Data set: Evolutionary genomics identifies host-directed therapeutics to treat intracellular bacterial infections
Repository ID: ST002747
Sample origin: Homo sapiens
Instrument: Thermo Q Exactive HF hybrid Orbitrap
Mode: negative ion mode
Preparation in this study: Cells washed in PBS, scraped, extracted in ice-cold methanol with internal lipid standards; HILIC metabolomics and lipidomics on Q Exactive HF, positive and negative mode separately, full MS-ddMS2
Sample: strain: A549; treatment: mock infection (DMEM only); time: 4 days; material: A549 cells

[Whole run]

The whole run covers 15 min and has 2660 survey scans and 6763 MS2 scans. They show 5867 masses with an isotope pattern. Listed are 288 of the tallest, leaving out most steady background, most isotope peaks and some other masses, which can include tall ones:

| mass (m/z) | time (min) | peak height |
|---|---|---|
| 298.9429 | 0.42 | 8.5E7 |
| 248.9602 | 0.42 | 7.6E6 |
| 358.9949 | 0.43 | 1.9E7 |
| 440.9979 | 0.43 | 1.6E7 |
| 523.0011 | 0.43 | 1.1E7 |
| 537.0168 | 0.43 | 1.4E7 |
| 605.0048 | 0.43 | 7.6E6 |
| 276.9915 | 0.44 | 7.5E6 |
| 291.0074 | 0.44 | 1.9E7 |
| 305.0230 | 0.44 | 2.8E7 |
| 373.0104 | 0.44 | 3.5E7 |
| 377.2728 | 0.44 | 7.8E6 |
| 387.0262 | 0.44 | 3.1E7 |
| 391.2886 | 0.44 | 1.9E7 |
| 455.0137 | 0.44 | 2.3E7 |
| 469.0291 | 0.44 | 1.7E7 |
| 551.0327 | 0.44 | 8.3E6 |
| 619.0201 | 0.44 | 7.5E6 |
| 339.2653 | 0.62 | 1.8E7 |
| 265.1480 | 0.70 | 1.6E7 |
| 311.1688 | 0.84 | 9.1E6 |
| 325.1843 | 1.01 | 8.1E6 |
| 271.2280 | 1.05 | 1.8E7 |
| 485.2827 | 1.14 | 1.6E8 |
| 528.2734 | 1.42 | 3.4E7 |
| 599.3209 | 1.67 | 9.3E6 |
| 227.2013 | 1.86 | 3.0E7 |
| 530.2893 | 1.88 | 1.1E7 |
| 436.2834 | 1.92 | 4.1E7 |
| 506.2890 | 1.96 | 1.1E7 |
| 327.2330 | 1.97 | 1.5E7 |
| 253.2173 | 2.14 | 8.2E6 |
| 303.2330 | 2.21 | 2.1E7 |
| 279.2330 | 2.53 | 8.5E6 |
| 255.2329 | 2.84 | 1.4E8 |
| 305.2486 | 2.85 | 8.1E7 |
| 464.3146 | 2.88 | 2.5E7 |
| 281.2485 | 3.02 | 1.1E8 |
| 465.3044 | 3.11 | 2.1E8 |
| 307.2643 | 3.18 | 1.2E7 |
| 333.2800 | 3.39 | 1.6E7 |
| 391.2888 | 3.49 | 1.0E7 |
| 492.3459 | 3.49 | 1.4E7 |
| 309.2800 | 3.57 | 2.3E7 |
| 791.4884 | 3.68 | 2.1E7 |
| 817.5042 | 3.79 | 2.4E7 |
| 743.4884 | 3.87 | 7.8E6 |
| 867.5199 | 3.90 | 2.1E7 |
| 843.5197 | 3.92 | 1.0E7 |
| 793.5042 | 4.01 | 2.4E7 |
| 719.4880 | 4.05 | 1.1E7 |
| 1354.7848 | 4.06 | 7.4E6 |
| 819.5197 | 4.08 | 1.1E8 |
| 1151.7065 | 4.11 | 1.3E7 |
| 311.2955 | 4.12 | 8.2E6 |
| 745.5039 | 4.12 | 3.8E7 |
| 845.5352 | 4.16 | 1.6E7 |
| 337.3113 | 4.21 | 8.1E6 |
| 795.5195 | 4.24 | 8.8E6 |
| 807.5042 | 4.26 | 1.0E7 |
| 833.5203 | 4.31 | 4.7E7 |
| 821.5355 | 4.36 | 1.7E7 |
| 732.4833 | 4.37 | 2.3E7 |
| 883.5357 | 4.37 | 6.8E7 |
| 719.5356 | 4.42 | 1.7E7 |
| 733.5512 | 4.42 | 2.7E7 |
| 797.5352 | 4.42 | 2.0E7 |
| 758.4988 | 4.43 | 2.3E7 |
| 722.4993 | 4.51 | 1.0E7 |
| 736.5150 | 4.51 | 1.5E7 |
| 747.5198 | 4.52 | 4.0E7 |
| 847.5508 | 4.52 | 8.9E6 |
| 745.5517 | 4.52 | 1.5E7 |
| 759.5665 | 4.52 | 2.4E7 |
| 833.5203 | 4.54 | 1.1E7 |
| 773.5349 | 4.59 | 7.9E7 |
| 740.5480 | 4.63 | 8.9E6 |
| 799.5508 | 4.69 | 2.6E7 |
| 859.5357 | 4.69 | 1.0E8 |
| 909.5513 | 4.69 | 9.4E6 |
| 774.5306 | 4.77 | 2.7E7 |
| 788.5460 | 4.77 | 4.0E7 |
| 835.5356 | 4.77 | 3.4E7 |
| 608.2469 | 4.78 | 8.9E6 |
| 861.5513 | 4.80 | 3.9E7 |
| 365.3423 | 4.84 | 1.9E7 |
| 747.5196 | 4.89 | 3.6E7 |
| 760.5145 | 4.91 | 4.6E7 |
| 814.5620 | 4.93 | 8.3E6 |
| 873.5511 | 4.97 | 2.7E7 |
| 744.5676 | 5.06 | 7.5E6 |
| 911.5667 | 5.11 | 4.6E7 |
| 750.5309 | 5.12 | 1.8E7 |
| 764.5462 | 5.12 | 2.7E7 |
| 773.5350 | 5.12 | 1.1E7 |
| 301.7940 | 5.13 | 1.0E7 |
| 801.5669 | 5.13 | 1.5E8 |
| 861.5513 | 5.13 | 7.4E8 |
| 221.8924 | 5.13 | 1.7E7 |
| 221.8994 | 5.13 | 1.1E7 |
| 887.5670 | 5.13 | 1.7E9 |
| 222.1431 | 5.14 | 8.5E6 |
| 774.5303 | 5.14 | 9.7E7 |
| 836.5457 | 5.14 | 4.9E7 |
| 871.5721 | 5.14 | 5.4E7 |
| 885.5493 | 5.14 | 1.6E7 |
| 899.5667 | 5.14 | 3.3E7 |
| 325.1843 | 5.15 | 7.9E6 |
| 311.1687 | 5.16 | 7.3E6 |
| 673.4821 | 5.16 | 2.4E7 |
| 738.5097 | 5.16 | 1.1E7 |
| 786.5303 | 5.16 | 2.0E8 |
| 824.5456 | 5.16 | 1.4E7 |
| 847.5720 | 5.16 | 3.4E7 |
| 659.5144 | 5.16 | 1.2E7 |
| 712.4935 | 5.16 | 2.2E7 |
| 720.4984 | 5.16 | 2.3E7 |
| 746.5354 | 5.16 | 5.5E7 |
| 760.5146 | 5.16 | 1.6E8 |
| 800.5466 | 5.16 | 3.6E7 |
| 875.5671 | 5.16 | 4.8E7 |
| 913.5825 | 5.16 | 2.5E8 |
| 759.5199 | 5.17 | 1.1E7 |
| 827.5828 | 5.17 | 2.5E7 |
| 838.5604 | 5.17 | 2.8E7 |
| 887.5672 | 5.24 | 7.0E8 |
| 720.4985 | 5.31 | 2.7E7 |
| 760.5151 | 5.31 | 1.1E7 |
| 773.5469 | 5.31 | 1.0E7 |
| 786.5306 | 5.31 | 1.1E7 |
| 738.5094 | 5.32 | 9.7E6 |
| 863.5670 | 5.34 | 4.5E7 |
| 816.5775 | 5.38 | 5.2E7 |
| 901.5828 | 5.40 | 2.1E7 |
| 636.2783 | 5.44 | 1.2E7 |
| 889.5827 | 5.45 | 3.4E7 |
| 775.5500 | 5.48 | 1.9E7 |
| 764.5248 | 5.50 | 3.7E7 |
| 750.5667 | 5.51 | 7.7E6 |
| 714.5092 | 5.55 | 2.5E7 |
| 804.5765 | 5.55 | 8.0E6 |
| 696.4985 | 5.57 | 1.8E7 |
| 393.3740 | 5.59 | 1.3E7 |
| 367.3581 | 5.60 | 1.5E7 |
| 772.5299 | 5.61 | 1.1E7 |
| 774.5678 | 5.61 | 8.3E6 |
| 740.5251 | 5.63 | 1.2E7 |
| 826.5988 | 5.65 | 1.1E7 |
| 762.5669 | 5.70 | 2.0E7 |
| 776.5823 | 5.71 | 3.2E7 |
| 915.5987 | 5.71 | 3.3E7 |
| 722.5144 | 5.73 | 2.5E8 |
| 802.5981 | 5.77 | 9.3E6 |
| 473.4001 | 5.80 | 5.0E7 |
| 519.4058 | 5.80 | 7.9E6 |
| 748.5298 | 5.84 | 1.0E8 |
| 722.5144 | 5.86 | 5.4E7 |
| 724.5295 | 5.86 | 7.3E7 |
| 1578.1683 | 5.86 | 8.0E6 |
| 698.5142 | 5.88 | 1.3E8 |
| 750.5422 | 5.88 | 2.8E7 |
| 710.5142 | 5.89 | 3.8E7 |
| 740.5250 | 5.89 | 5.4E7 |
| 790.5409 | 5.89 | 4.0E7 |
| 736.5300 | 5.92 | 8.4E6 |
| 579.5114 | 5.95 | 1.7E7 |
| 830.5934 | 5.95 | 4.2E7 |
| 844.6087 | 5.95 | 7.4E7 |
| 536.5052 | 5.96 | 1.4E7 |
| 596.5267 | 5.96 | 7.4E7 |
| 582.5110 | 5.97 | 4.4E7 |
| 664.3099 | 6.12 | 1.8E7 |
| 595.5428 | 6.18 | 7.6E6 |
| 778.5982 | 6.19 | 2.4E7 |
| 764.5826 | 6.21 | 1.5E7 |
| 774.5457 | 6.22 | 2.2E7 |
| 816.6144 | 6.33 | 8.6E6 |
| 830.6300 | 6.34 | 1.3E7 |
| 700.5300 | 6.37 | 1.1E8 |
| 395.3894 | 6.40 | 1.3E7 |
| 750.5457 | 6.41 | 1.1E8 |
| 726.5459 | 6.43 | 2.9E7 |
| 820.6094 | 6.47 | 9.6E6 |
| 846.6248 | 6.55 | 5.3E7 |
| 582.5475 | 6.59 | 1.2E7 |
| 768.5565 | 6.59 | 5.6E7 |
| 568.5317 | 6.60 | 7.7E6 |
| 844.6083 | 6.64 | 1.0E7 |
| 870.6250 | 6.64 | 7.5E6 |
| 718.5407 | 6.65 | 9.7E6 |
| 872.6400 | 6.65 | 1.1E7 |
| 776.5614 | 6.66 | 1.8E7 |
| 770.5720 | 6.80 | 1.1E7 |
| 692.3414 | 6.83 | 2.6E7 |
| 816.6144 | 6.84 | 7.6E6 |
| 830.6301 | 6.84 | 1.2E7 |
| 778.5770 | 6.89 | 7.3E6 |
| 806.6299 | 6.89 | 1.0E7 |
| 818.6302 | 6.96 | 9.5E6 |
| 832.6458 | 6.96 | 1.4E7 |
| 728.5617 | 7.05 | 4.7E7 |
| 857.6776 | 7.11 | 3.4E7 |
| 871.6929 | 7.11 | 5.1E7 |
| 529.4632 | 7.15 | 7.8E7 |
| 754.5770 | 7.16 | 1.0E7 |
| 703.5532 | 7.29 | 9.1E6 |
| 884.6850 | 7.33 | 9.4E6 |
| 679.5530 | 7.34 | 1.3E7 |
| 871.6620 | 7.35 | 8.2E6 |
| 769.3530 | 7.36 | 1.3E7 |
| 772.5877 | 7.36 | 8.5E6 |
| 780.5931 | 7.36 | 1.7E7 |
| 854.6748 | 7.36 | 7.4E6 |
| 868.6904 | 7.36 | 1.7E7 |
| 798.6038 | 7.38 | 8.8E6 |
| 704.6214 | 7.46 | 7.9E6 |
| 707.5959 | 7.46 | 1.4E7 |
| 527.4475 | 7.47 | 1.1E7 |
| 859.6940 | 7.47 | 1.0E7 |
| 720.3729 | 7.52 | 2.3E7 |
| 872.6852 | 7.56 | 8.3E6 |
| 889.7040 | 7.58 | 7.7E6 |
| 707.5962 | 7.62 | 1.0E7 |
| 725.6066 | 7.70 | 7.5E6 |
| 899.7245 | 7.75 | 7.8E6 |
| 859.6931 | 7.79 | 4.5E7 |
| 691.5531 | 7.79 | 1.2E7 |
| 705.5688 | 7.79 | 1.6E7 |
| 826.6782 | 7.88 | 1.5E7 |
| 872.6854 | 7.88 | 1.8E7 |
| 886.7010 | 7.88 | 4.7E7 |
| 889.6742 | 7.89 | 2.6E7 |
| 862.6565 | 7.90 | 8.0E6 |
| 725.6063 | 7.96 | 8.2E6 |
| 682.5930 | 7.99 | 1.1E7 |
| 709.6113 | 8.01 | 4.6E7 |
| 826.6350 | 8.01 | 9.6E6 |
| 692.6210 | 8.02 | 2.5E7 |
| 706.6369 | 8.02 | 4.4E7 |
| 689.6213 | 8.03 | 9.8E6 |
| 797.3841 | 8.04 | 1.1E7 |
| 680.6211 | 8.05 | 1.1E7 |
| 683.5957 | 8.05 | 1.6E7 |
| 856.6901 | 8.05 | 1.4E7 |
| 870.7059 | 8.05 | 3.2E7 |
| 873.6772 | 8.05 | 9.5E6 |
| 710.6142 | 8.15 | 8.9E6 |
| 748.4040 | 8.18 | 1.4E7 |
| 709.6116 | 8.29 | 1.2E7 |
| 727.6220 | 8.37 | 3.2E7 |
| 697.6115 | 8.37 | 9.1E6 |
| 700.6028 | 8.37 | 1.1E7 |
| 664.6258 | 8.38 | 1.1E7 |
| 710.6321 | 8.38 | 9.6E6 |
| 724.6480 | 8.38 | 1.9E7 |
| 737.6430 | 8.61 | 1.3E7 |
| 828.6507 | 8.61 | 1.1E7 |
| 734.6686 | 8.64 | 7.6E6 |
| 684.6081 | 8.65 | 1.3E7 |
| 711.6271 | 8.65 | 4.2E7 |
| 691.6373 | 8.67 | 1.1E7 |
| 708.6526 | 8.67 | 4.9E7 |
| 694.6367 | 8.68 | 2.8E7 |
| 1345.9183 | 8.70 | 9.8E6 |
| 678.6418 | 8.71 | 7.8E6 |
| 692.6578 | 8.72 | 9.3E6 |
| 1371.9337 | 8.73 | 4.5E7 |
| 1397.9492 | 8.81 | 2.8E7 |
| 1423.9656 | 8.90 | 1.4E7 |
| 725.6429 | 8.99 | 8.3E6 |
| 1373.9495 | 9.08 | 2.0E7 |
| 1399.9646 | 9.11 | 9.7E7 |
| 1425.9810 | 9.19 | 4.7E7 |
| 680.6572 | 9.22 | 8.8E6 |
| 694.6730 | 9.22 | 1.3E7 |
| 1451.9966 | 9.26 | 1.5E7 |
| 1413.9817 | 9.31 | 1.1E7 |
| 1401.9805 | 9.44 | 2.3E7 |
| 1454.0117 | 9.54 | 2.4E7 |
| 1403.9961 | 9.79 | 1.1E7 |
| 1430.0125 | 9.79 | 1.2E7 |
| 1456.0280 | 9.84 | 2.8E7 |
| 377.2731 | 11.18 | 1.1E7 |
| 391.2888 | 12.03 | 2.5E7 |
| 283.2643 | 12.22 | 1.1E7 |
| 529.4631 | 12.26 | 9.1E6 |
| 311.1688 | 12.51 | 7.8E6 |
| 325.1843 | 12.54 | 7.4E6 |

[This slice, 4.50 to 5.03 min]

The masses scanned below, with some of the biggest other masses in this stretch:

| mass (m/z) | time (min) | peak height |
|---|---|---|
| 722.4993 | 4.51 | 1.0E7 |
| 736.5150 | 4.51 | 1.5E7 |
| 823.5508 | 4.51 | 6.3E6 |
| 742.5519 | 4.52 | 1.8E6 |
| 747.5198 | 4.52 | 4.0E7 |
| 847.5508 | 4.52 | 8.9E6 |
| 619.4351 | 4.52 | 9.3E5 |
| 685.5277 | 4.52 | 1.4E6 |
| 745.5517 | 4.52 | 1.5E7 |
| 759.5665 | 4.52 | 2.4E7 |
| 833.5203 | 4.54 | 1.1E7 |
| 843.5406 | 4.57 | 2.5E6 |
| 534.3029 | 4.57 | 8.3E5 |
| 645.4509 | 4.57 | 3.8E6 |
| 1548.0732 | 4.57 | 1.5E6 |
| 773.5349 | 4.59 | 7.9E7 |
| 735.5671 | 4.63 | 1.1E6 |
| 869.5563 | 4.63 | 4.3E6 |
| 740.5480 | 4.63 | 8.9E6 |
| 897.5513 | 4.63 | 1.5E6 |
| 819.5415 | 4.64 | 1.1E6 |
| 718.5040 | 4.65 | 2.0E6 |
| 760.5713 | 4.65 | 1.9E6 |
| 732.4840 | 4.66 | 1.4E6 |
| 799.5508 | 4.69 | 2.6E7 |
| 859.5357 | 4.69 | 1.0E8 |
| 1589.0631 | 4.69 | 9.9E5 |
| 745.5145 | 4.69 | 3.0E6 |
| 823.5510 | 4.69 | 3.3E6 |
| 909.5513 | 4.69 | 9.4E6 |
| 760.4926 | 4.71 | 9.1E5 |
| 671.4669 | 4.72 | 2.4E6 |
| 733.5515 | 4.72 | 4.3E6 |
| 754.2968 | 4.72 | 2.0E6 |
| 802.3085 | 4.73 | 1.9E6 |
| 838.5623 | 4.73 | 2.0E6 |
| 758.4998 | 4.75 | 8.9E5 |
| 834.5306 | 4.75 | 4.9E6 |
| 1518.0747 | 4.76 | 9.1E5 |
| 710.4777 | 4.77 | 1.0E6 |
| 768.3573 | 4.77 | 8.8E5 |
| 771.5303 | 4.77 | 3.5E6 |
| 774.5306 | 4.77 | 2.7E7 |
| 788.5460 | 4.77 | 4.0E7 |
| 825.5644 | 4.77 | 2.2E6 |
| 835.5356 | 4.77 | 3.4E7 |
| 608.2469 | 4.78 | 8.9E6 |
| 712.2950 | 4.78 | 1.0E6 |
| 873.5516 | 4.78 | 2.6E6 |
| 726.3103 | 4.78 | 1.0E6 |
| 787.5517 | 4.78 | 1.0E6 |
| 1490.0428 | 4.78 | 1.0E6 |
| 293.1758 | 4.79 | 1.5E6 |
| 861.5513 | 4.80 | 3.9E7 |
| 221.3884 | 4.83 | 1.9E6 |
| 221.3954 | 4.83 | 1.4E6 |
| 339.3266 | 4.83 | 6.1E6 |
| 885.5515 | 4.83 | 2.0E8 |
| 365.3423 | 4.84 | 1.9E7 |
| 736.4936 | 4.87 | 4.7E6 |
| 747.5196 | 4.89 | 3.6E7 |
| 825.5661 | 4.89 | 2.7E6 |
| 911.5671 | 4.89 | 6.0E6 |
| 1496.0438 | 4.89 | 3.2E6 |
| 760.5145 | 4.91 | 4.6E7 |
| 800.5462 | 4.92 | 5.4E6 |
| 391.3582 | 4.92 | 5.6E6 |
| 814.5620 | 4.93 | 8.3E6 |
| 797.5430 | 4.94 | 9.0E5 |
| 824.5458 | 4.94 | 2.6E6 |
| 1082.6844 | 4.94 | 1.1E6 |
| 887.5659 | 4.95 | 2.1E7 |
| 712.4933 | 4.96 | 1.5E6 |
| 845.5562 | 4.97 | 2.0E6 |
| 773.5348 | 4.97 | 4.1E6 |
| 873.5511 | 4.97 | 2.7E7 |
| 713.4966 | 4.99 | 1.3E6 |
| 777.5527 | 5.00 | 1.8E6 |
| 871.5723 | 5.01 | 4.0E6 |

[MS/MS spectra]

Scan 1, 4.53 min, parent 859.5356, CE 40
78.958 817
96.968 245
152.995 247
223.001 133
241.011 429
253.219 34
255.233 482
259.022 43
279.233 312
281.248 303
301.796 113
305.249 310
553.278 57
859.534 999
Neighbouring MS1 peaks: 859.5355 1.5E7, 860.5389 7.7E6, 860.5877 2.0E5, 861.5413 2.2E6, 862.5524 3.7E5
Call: PI 36:3, C45H81O13P, [M-H]-; phosphatidylinositol by its class-specific fragments.
Peak formulas, by exact mass:
- 859.534: C45H80O13P- precursor
- 553.278: C25H46O11P-
- 305.249: C20H33O2-
- 281.248: C18H33O2-
- 279.233: C18H31O2-
- 259.022: C6H12O9P-
- 255.233: C16H31O2-
- 241.011: C6H10O8P-
- 223.001: C6H8O7P-
- 152.995: C3H6O5P-

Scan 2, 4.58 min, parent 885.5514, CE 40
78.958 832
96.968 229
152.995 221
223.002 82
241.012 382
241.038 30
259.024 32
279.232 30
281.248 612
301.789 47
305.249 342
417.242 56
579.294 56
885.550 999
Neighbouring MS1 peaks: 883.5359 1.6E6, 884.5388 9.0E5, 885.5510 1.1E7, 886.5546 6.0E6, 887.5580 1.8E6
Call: PI 18:1_20:3, C47H83O13P, [M-H]-; phosphatidylinositol by its class-specific fragments. Double-bond positions are not determined.
Peak formulas, by exact mass:
- 885.550: C47H82O13P- precursor
- 579.294: C27H48O11P-
- 417.242: C21H38O6P-
- 305.249: C20H33O2-
- 281.248: C18H33O2-
- 241.012: C6H10O8P-
- 223.002: C6H8O7P-
- 152.995: C3H6O5P-

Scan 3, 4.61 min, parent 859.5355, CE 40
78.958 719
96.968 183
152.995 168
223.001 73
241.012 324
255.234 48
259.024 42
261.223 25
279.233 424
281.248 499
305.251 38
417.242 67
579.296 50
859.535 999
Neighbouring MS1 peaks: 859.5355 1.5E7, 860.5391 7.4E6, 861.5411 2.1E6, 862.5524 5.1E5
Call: Fragments are those of a phosphatidylinositol. Mass fits PI 18:1_18:2, C45H81O13P, as [M-H]-.
Peak formulas, by exact mass:
- 859.535: C45H80O13P- precursor
- 417.242: C28H33O3-
- 281.248: C18H33O2-
- 279.233: C18H31O2-
- 259.024: C13H7O6-
- 255.234: C16H31O2-
- 241.012: C6H10O8P-
- 223.001: C6H8O7P-
- 152.995: C3H6O5P-

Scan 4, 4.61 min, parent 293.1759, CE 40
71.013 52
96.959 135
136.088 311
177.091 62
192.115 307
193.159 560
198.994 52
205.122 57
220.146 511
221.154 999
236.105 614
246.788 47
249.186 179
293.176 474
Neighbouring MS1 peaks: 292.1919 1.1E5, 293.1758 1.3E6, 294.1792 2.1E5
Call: Level 4: C17H25O4-.
Peak formulas, by exact mass:
- 293.176: C17H25O4- precursor
- 249.186: C16H25O2- loss of CO2
- 236.105: C13H16O4-•
- 221.154: C14H21O2- loss of C3H4O2
- 220.146: C14H20O2-•
- 205.122: C13H17O2- loss of C4H8O2
- 193.159: C13H21O- loss of C4H4O3
- 192.115: C12H16O2-•

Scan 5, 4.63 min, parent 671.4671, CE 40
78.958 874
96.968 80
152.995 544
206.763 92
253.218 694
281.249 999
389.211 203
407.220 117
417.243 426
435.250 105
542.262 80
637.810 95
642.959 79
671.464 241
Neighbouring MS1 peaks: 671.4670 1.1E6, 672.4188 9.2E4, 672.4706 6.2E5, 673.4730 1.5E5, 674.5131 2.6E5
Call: The fragments point to phosphatidic acid: PA 16:1_18:1, C37H69O8P, [M-H]-.
Peak formulas, by exact mass:
- 671.464: C37H68O8P- precursor
- 407.220: C19H36O7P-
- 281.249: C18H33O2-
- 253.218: C16H29O2-
- 152.995: C3H6O5P-

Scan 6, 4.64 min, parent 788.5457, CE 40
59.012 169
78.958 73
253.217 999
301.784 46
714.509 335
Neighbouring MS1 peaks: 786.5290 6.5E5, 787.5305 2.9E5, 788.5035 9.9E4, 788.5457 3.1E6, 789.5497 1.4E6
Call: Lipid: PC 16:1_16:1 (C40H76NO8P, [M+CH3COO]-).
Peak formulas, by exact mass:
- 714.509: C39H73NO8P- loss of C3H6O2
- 253.217: C16H29O2-

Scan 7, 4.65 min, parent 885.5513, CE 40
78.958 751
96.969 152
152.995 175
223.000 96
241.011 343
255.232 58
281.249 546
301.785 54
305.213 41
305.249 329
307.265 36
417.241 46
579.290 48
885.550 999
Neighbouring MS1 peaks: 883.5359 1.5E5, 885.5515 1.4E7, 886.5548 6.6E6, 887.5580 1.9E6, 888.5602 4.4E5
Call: The fragments point to phosphatidylinositol: PI 18:1_20:3, C47H83O13P, [M-H]-.
Peak formulas, by exact mass:
- 885.550: C47H82O13P- precursor
- 417.241: C21H38O6P-
- 305.249: C20H33O2-
- 305.213: C19H29O3-
- 281.249: C18H33O2-
- 255.232: C16H31O2-
- 241.011: C6H10O8P-
- 152.995: C3H6O5P-
- 96.969: H2O4P-

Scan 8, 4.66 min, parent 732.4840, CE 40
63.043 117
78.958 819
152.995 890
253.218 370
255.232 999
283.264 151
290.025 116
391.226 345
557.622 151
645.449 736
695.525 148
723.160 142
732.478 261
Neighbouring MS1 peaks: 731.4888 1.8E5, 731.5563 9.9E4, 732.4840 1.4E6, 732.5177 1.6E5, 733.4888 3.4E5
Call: Level 3: PS 16:0_16:1 | C38H72NO10P | [M-H]-.
Peak formulas, by exact mass:
- 732.478: C38H71NO10P- precursor
- 645.449: C35H66O8P- loss of C3H5NO2
- 391.226: C19H36O6P-
- 283.264: C18H35O2-
- 255.232: C16H31O2-
- 253.218: C16H29O2-
- 152.995: C3H6O5P-

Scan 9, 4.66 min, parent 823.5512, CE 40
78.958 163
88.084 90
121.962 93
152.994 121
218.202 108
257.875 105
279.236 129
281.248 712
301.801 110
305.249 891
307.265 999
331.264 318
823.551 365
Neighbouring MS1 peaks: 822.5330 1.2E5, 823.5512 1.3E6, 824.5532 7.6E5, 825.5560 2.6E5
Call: Level 3: PG 40:5 | C46H81O10P | [M-H]-.
Peak formulas, by exact mass:
- 823.551: C46H80O10P- precursor
- 331.264: C22H35O2-
- 307.265: C20H35O2-
- 305.249: C20H33O2-
- 281.248: C18H33O2-
- 78.958: O3P-

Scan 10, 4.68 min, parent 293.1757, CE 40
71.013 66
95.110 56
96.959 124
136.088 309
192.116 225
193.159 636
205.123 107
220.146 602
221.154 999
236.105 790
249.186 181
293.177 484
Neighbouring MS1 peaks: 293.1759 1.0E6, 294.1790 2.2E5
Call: The ion is best explained as C17H25O4-.
Peak formulas, by exact mass:
- 293.177: C17H25O4- precursor
- 249.186: C16H25O2- loss of CO2
- 236.105: C13H16O4-•
- 221.154: C14H21O2- loss of C3H4O2
- 220.146: C14H20O2-•
- 205.123: C13H17O2- loss of C4H8O2
- 193.159: C13H21O- loss of C4H4O3
- 192.116: C12H16O2-•
- 136.088: C9H12O-•

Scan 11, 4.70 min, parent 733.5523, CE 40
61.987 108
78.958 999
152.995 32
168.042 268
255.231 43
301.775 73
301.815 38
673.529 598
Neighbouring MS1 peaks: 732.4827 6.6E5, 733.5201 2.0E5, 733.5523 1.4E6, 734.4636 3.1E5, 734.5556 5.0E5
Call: Level 3: SM 33:1;O2 | C38H77N2O6P | [M+HCOO]-. Sum composition; the individual chains are not resolved.
Peak formulas, by exact mass:
- 673.529: C37H74N2O6P- loss of C2H4O2
- 168.042: C4H11NO4P-

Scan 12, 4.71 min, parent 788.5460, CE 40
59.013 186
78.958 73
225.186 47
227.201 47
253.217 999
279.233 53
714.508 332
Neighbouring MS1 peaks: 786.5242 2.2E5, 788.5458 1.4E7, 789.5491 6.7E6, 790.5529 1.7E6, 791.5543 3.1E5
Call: PC 16:1_16:1, C40H76NO8P, [M+CH3COO]-; phosphatidylcholine by its class-specific fragments.
Peak formulas, by exact mass:
- 714.508: C39H73NO8P- loss of C3H6O2
- 279.233: C18H31O2-
- 253.217: C16H29O2-
- 227.201: C14H27O2-
- 225.186: C14H25O2-

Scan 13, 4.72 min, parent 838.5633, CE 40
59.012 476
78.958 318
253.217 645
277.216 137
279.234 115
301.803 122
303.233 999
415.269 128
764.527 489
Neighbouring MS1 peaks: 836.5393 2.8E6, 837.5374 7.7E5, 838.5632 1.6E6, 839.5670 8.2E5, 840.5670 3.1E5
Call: PC 16:1_20:4, C44H78NO8P, [M+CH3COO]-; phosphatidylcholine by its class-specific fragments.
Peak formulas, by exact mass:
- 415.269: C22H39O7-
- 303.233: C20H31O2-
- 277.216: C18H29O2-
- 253.217: C16H29O2-

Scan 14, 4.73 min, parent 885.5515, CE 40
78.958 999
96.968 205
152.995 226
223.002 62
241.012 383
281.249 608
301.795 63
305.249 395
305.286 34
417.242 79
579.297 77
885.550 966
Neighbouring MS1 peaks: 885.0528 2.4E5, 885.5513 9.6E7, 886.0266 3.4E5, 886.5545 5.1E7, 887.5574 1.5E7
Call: Lipid: PI 18:1_20:3 (C47H83O13P, [M-H]-).
Peak formulas, by exact mass:
- 885.550: C47H82O13P- precursor
- 417.242: C21H38O6P-
- 305.249: C20H33O2-
- 281.249: C18H33O2-
- 241.012: C6H10O8P-
- 223.002: C6H8O7P-
- 152.995: C3H6O5P-

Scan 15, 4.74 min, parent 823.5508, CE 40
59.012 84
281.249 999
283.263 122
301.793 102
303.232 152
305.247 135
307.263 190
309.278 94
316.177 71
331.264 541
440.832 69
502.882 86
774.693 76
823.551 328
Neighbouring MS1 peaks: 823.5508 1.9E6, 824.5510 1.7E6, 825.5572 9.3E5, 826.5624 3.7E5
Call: The ion is C46H80O10P-. Likely class: Glycerophospholipids.
Peak formulas, by exact mass:
- 823.551: C46H80O10P- precursor
- 331.264: C22H35O2-
- 307.263: C20H35O2-
- 303.232: C20H31O2-
- 283.263: C18H35O2-
- 281.249: C18H33O2-

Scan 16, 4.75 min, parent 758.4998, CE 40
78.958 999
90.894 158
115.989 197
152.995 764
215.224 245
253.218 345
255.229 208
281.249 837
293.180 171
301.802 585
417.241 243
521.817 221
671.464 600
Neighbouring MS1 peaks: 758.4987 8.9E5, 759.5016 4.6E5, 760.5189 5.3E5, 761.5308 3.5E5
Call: The fragments point to phosphatidylserine: PS 16:1_18:1, C40H74NO10P, [M-H]-.
Peak formulas, by exact mass:
- 671.464: C37H68O8P- loss of C3H5NO2
- 417.241: C21H38O6P-
- 281.249: C18H33O2-

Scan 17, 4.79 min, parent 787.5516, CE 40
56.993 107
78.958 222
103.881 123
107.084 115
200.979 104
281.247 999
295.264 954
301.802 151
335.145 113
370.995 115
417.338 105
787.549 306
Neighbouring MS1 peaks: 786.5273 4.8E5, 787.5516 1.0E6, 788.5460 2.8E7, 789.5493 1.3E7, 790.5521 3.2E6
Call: Tentative composition C43H80O10P-.
Peak formulas, by exact mass:
- 787.549: C43H80O10P- precursor
- 417.338: C27H45O3-
- 295.264: C19H35O2-
- 281.247: C18H33O2-
- 78.958: O3P-

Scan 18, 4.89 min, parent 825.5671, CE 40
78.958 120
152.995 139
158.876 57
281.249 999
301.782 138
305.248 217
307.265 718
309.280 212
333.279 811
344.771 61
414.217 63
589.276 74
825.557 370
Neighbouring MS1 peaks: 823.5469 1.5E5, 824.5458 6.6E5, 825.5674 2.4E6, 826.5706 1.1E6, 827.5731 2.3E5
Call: phosphatidylglycerol (or its isomer BMP); PG 40:4; C46H83O10P; [M-H]-.
Peak formulas, by exact mass:
- 825.557: C46H82O10P- precursor
- 333.279: C22H37O2-
- 309.280: C20H37O2-
- 307.265: C20H35O2-
- 305.248: C20H33O2-
- 281.249: C18H33O2-
- 152.995: C3H6O5P-
- 78.958: O3P-

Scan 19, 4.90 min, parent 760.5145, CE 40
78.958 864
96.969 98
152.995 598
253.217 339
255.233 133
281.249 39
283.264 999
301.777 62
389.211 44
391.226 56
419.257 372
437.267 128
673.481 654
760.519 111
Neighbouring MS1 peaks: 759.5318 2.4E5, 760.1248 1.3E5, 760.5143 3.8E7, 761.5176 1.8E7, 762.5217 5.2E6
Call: Lipid: PS 16:1_18:0 (C40H76NO10P, [M-H]-). Double-bond positions are not determined.
Peak formulas, by exact mass:
- 760.519: C40H75NO10P- precursor
- 673.481: C37H70O8P- loss of C3H5NO2
- 437.267: C21H42O7P-
- 419.257: C21H40O6P-
- 391.226: C19H36O6P-
- 389.211: C26H29O3-
- 283.264: C18H35O2-
- 255.233: C16H31O2-
- 253.217: C16H29O2-
- 152.995: C3H6O5P-
- 96.969: H2O4P-

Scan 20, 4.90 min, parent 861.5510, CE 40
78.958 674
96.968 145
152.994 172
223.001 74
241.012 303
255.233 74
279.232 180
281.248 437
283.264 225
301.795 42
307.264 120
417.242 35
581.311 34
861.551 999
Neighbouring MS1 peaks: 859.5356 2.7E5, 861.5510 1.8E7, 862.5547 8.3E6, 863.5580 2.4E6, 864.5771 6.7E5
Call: Level 3: PI 36:2 | C45H83O13P | [M-H]-. Sum composition; the individual chains are not resolved.
Peak formulas, by exact mass:
- 861.551: C45H82O13P- precursor
- 307.264: C20H35O2-
- 283.264: C18H35O2-
- 281.248: C18H33O2-
- 279.232: C18H31O2-
- 255.233: C16H31O2-
- 241.012: C6H10O8P-
- 223.001: C6H8O7P-

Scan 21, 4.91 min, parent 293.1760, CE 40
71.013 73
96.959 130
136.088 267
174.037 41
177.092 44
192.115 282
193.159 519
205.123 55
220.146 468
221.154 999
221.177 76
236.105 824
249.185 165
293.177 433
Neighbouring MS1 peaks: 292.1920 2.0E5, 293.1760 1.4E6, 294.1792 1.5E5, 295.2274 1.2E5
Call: The ion is best explained as C17H25O4-.
Peak formulas, by exact mass:
- 293.177: C17H25O4- precursor
- 249.185: C16H25O2- loss of CO2
- 236.105: C13H16O4-•
- 221.154: C14H21O2- loss of C3H4O2
- 220.146: C14H20O2-•
- 205.123: C13H17O2- loss of C4H8O2
- 193.159: C13H21O- loss of C4H4O3
- 192.115: C12H16O2-•
- 177.092: C11H13O2- loss of C6H12O2
- 71.013: C3H3O2-

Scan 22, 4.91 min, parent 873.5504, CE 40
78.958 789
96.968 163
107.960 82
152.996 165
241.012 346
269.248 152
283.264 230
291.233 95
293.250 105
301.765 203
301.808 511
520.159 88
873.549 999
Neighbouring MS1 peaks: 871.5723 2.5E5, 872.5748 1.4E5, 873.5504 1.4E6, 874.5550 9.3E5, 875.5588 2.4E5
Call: Level 3: PI 18:0_19:3 | C46H83O13P | [M-H]-.
Peak formulas, by exact mass:
- 873.549: C46H82O13P- precursor
- 291.233: C19H31O2-
- 283.264: C18H35O2-
- 269.248: C17H33O2-
- 241.012: C6H10O8P-
- 152.996: C3H6O5P-

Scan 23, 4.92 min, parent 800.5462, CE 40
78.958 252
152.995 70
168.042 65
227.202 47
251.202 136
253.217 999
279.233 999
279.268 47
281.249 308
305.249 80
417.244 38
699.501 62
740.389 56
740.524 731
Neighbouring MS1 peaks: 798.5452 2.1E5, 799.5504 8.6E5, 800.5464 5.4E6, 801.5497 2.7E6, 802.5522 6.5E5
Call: PC 16:1_18:2, C42H78NO8P, [M+HCOO]-; phosphatidylcholine by its class-specific fragments.
Peak formulas, by exact mass:
- 740.524: C41H75NO8P- loss of C2H4O2
- 305.249: C20H33O2-
- 281.249: C18H33O2-
- 279.233: C18H31O2-
- 253.217: C16H29O2-
- 251.202: C16H27O2-
- 227.202: C14H27O2-
- 168.042: C4H11NO4P-
- 152.995: C3H6O5P-

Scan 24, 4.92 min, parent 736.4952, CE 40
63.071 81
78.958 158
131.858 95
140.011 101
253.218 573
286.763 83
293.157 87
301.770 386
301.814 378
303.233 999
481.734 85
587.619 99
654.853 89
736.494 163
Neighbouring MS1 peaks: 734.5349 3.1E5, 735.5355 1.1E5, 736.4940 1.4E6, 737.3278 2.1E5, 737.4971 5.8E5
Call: PE 16:1_20:4, C41H72NO8P, [M-H]-; phosphatidylethanolamine by its class-specific fragments.
Peak formulas, by exact mass:
- 736.494: C41H71NO8P- precursor
- 303.233: C20H31O2-
- 253.218: C16H29O2-
- 140.011: C6H4O4-•

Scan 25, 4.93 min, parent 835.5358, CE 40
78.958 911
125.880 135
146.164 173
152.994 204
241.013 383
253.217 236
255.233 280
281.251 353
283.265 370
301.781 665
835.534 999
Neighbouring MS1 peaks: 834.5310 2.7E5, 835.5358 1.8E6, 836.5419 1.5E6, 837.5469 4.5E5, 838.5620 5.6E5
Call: Level 3: PI 16:1_18:0 | C43H81O13P | [M-H]-. Chain lengths come from the fragments; sn-positions and double-bond positions are open.
Peak formulas, by exact mass:
- 835.534: C43H80O13P- precursor
- 283.265: C18H35O2-
- 255.233: C16H31O2-
- 253.217: C16H29O2-
- 78.958: O3P-

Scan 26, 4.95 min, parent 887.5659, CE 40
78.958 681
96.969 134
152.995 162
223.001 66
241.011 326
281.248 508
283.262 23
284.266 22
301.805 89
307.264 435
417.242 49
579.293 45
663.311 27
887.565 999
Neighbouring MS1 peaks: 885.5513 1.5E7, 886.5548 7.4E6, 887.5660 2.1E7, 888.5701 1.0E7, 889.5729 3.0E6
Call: Lipid: PI 18:1_20:2 (C47H85O13P, [M-H]-).
Peak formulas, by exact mass:
- 887.565: C47H84O13P- precursor
- 579.293: C27H48O11P-
- 417.242: C21H38O6P-
- 307.264: C20H35O2-
- 281.248: C18H33O2-
- 241.011: C6H10O8P-
- 223.001: C6H8O7P-
- 152.995: C3H6O5P-

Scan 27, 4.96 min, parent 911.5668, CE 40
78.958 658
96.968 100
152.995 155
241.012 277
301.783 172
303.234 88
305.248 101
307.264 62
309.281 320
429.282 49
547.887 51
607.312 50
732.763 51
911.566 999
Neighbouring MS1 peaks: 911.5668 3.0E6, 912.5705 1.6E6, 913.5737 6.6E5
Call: Lipid: PI 40:5 (C49H85O13P, [M-H]-).
Peak formulas, by exact mass:
- 911.566: C49H84O13P- precursor
- 307.264: C20H35O2-
- 305.248: C20H33O2-
- 241.012: C6H10O8P-
- 152.995: C3H6O5P-

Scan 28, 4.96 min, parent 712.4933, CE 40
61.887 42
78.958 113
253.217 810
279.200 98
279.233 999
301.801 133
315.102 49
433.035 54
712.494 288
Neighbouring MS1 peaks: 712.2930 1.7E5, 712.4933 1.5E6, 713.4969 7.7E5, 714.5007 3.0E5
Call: Likely formula C39H72NO8P ([M-H]-, ion C39H71NO8P-). Likely class: Glycerophospholipids.
Peak formulas, by exact mass:
- 712.494: C39H71NO8P- precursor
- 279.233: C18H31O2-
- 253.217: C16H29O2-

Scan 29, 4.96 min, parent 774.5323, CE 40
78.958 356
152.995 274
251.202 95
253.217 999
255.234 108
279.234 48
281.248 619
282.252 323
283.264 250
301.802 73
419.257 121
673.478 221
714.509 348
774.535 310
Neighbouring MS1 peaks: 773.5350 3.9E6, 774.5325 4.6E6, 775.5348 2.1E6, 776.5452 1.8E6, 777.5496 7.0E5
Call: This mass peaks at the same time as that of scan 6, and together they fit one molecule, C40H76NO8P, as [M+CH3COO]- there and [M+HCOO]- here. [M+HCOO]- of PC 16:1_16:1, C40H76NO8P (rule-based lipid annotation).
Peak formulas, by exact mass:
- 774.535: C41H77NO10P- precursor
- 714.509: C39H73NO8P- loss of C2H4O2
- 419.257: C21H40O6P-
- 283.264: C18H35O2-
- 281.248: C18H33O2-
- 279.234: C18H31O2-
- 255.234: C16H31O2-
- 253.217: C16H29O2-
- 251.202: C16H27O2-
- 152.995: C3H6O5P-

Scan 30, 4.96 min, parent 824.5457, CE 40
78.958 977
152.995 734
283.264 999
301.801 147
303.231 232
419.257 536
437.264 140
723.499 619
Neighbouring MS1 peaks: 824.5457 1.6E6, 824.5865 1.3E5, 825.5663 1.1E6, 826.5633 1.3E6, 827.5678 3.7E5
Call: Lipid PS 39:4 (C45H80NO10P, [M-H]-); chains and positions are not fixed.
Peak formulas, by exact mass:
- 723.499: C44H70NO5P-•
- 419.257: C21H40O6P-
- 283.264: C18H35O2-
- 152.995: C3H6O5P-

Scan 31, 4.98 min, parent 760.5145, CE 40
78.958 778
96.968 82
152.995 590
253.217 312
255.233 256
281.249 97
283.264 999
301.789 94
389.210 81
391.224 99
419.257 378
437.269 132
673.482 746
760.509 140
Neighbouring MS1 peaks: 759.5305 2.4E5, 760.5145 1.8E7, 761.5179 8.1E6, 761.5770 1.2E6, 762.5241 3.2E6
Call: PS 16:1_18:0, C40H76NO10P, [M-H]-; phosphatidylserine by its class-specific fragments.
Peak formulas, by exact mass:
- 760.509: C40H75NO10P- precursor
- 673.482: C37H70O8P- loss of C3H5NO2
- 437.269: C24H40NO4P-•
- 419.257: C21H40O6P-
- 391.224: C19H36O6P-
- 389.210: C19H34O6P-
- 283.264: C18H35O2-
- 281.249: C18H33O2-
- 255.233: C16H31O2-
- 253.217: C16H29O2-
- 152.995: C3H6O5P-

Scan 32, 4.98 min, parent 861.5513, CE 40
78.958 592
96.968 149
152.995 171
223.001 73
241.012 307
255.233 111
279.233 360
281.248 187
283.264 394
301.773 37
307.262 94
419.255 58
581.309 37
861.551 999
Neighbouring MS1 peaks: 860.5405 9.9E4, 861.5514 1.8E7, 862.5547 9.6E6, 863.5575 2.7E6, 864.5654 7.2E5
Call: PI 36:2, C45H83O13P, [M-H]-; phosphatidylinositol by its class-specific fragments.
Peak formulas, by exact mass:
- 861.551: C45H82O13P- precursor
- 581.309: C27H50O11P-
- 283.264: C18H35O2-
- 281.248: C18H33O2-
- 279.233: C18H31O2-
- 255.233: C16H31O2-
- 241.012: C6H10O8P-
- 223.001: C6H8O7P-
- 152.995: C3H6O5P-

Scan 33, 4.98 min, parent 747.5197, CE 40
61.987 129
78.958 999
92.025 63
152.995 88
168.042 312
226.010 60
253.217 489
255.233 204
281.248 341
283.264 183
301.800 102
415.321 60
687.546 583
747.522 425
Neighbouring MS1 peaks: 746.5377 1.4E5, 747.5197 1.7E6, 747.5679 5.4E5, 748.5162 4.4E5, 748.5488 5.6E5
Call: Fragments are those of a phosphatidylglycerol (or its isomer BMP). Mass fits PG 34:1, C40H77O10P, as [M-H]-.
Peak formulas, by exact mass:
- 747.522: C40H76O10P- precursor
- 283.264: C18H35O2-
- 281.248: C18H33O2-
- 255.233: C16H31O2-
- 253.217: C16H29O2-
- 168.042: C8H8O4-•

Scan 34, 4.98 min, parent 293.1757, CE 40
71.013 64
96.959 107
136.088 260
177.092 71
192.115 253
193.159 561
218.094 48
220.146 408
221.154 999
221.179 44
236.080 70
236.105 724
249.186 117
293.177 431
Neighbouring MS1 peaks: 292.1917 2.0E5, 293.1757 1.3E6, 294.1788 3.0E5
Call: Formula only (level 4): ion C17H25O4-; adduct uncertain.
Peak formulas, by exact mass:
- 293.177: C17H25O4- precursor
- 249.186: C16H25O2- loss of CO2
- 236.105: C13H16O4-•
- 221.154: C14H21O2- loss of C3H4O2
- 220.146: C14H20O2-•
- 193.159: C13H21O- loss of C4H4O3
- 192.115: C12H16O2-•
- 177.092: C11H13O2- loss of C6H12O2
- 136.088: C9H12O-•

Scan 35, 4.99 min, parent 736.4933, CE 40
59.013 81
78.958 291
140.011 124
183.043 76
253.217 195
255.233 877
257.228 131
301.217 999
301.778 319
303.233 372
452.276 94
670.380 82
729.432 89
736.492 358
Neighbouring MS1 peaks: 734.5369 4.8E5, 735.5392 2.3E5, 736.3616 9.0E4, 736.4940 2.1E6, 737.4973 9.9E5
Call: Level 3: PE 16:0_20:5 | C41H72NO8P | [M-H]-.
Peak formulas, by exact mass:
- 736.492: C41H71NO8P- precursor
- 303.233: C20H31O2-
- 301.217: C20H29O2-
- 257.228: C19H29-
- 255.233: C16H31O2-
- 253.217: C16H29O2-
- 183.043: C5H12O5P-
- 140.011: C6H4O4-•

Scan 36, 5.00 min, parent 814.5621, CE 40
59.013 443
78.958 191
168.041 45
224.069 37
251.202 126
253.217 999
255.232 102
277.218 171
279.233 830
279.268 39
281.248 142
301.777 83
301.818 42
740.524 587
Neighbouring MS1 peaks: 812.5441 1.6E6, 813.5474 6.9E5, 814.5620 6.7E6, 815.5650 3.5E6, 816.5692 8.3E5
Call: [M+CH3COO]- of PC 16:1_18:2, C42H78NO8P (rule-based lipid annotation).
Peak formulas, by exact mass:
- 740.524: C41H75NO8P- loss of C3H6O2
- 281.248: C18H33O2-
- 279.233: C18H31O2-
- 277.218: C18H29O2-
- 255.232: C16H31O2-
- 253.217: C16H29O2-
- 251.202: C16H27O2-

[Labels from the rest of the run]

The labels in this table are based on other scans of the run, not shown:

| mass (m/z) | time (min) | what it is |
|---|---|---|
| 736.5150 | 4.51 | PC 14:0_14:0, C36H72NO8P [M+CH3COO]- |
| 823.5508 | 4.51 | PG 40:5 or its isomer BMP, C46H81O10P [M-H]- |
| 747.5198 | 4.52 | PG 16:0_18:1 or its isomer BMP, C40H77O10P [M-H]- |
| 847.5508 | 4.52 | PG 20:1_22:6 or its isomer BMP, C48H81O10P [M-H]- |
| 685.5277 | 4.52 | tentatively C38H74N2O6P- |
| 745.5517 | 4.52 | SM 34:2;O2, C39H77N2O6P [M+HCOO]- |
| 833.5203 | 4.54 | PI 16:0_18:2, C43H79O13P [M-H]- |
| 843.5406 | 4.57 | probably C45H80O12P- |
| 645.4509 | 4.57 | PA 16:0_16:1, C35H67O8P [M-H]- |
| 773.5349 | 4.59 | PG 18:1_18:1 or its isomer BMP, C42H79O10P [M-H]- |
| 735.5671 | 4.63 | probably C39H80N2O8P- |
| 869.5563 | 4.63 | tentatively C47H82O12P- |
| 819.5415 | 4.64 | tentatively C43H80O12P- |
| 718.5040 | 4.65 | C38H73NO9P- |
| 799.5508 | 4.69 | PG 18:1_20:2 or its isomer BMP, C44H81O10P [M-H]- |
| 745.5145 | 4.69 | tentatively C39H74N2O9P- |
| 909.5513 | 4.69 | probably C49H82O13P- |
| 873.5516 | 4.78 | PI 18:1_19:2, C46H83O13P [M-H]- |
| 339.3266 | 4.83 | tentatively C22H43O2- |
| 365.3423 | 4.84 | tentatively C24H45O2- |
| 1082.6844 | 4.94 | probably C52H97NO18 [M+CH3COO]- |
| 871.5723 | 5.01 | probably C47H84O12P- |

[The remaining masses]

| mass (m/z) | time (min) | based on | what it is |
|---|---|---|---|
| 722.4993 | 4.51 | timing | probably [M+HCOO]- of the molecule that gives 736.5150 (PC 14:0_14:0) |
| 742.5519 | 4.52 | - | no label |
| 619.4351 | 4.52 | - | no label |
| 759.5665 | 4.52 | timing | probably [M+CH3COO]- of the molecule that gives 745.5517 (SM 34:2;O2) |
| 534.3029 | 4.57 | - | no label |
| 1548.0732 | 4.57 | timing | probably [2M-H]- of the molecule that gives 773.5349 (PG 18:1_18:1 or its isomer BMP) |
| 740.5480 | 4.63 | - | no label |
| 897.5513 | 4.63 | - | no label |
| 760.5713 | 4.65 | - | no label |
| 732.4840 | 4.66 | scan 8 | PS 16:0_16:1, C38H72NO10P [M-H]- |
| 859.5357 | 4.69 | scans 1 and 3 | PI 36:3, C45H81O13P [M-H]- |
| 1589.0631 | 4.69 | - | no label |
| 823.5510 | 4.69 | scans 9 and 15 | PG 40:5 or its isomer BMP, C46H81O10P [M-H]- |
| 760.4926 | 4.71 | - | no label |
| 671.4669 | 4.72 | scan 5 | PA 16:1_18:1, C37H69O8P [M-H]- |
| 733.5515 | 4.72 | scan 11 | SM 33:1;O2, C38H77N2O6P [M+HCOO]- |
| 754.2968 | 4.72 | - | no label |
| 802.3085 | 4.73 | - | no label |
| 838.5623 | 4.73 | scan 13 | PC 16:1_20:4, C44H78NO8P [M+CH3COO]- |
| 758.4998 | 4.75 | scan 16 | PS 16:1_18:1, C40H74NO10P [M-H]- |
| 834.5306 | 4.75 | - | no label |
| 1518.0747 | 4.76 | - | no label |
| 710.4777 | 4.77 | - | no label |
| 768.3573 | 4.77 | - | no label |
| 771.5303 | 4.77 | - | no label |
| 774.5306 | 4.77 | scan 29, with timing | probably [M+HCOO]- of the molecule that gives 788.5460 (PC 16:1_16:1) |
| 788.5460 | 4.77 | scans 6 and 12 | PC 16:1_16:1, C40H76NO8P [M+CH3COO]- |
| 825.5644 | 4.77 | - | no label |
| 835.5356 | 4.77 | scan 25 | PI 16:1_18:0, C43H81O13P [M-H]- |
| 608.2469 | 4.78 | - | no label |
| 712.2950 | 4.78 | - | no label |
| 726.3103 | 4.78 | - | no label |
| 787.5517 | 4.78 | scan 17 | tentatively C43H80O10P- |
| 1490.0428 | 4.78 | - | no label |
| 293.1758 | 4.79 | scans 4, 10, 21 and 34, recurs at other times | C17H25O4- (perhaps background, or a peak's tail) |
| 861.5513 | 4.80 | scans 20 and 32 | PI 36:2, C45H83O13P [M-H]- |
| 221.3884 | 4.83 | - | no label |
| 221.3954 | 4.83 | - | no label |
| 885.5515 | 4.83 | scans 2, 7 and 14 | PI 18:1_20:3, C47H83O13P [M-H]- |
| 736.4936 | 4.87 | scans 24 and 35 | PE 16:1_20:4, C41H72NO8P [M-H]- |
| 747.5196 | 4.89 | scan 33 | PG 34:1 or its isomer BMP, C40H77O10P [M-H]- |
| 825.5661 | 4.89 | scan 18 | PG 40:4 or its isomer BMP, C46H83O10P [M-H]- |
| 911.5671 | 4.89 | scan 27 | PI 40:5, C49H85O13P [M-H]- |
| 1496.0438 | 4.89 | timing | probably [2M-H]- of the molecule that gives 747.5196 (PG 34:1 or its isomer BMP) |
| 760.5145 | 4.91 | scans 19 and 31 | PS 16:1_18:0, C40H76NO10P [M-H]- |
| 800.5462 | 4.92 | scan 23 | PC 16:1_18:2, C42H78NO8P [M+HCOO]- |
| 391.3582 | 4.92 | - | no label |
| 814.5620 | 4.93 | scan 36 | PC 16:1_18:2, C42H78NO8P [M+CH3COO]- |
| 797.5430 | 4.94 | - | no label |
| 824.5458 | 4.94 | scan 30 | PS 39:4, C45H80NO10P [M-H]- |
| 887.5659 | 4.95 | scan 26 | PI 18:1_20:2, C47H85O13P [M-H]- |
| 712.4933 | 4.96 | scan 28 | probably C39H72NO8P [M-H]- |
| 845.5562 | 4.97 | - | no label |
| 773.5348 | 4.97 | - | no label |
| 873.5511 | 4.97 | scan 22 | PI 18:0_19:3, C46H83O13P [M-H]- |
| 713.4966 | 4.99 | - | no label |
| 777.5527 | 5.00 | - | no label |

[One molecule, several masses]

- At 4.51 min, 2 masses probably come from one molecule, PC 14:0_14:0 (C36H72NO8P): 736.5150 [M+CH3COO]- and 722.4993 [M+HCOO]-.
- At 4.52 min, 2 masses probably come from one molecule, SM 34:2;O2 (C39H77N2O6P): 745.5517 [M+HCOO]- and 759.5665 [M+CH3COO]-.
- At 4.59 min, 2 masses probably come from one molecule, PG 18:1_18:1 or its isomer BMP (C42H79O10P): 773.5349 [M-H]- and 1548.0732 [2M-H]-.
- At 4.77 min, 2 masses probably come from one molecule, PC 16:1_16:1 (C40H76NO8P): 788.5460 [M+CH3COO]- and 774.5306 [M+HCOO]-.
- At 4.89 min, 2 masses probably come from one molecule, PG 34:1 or its isomer BMP (C40H77O10P): 747.5196 [M-H]- and 1496.0438 [2M-H]-.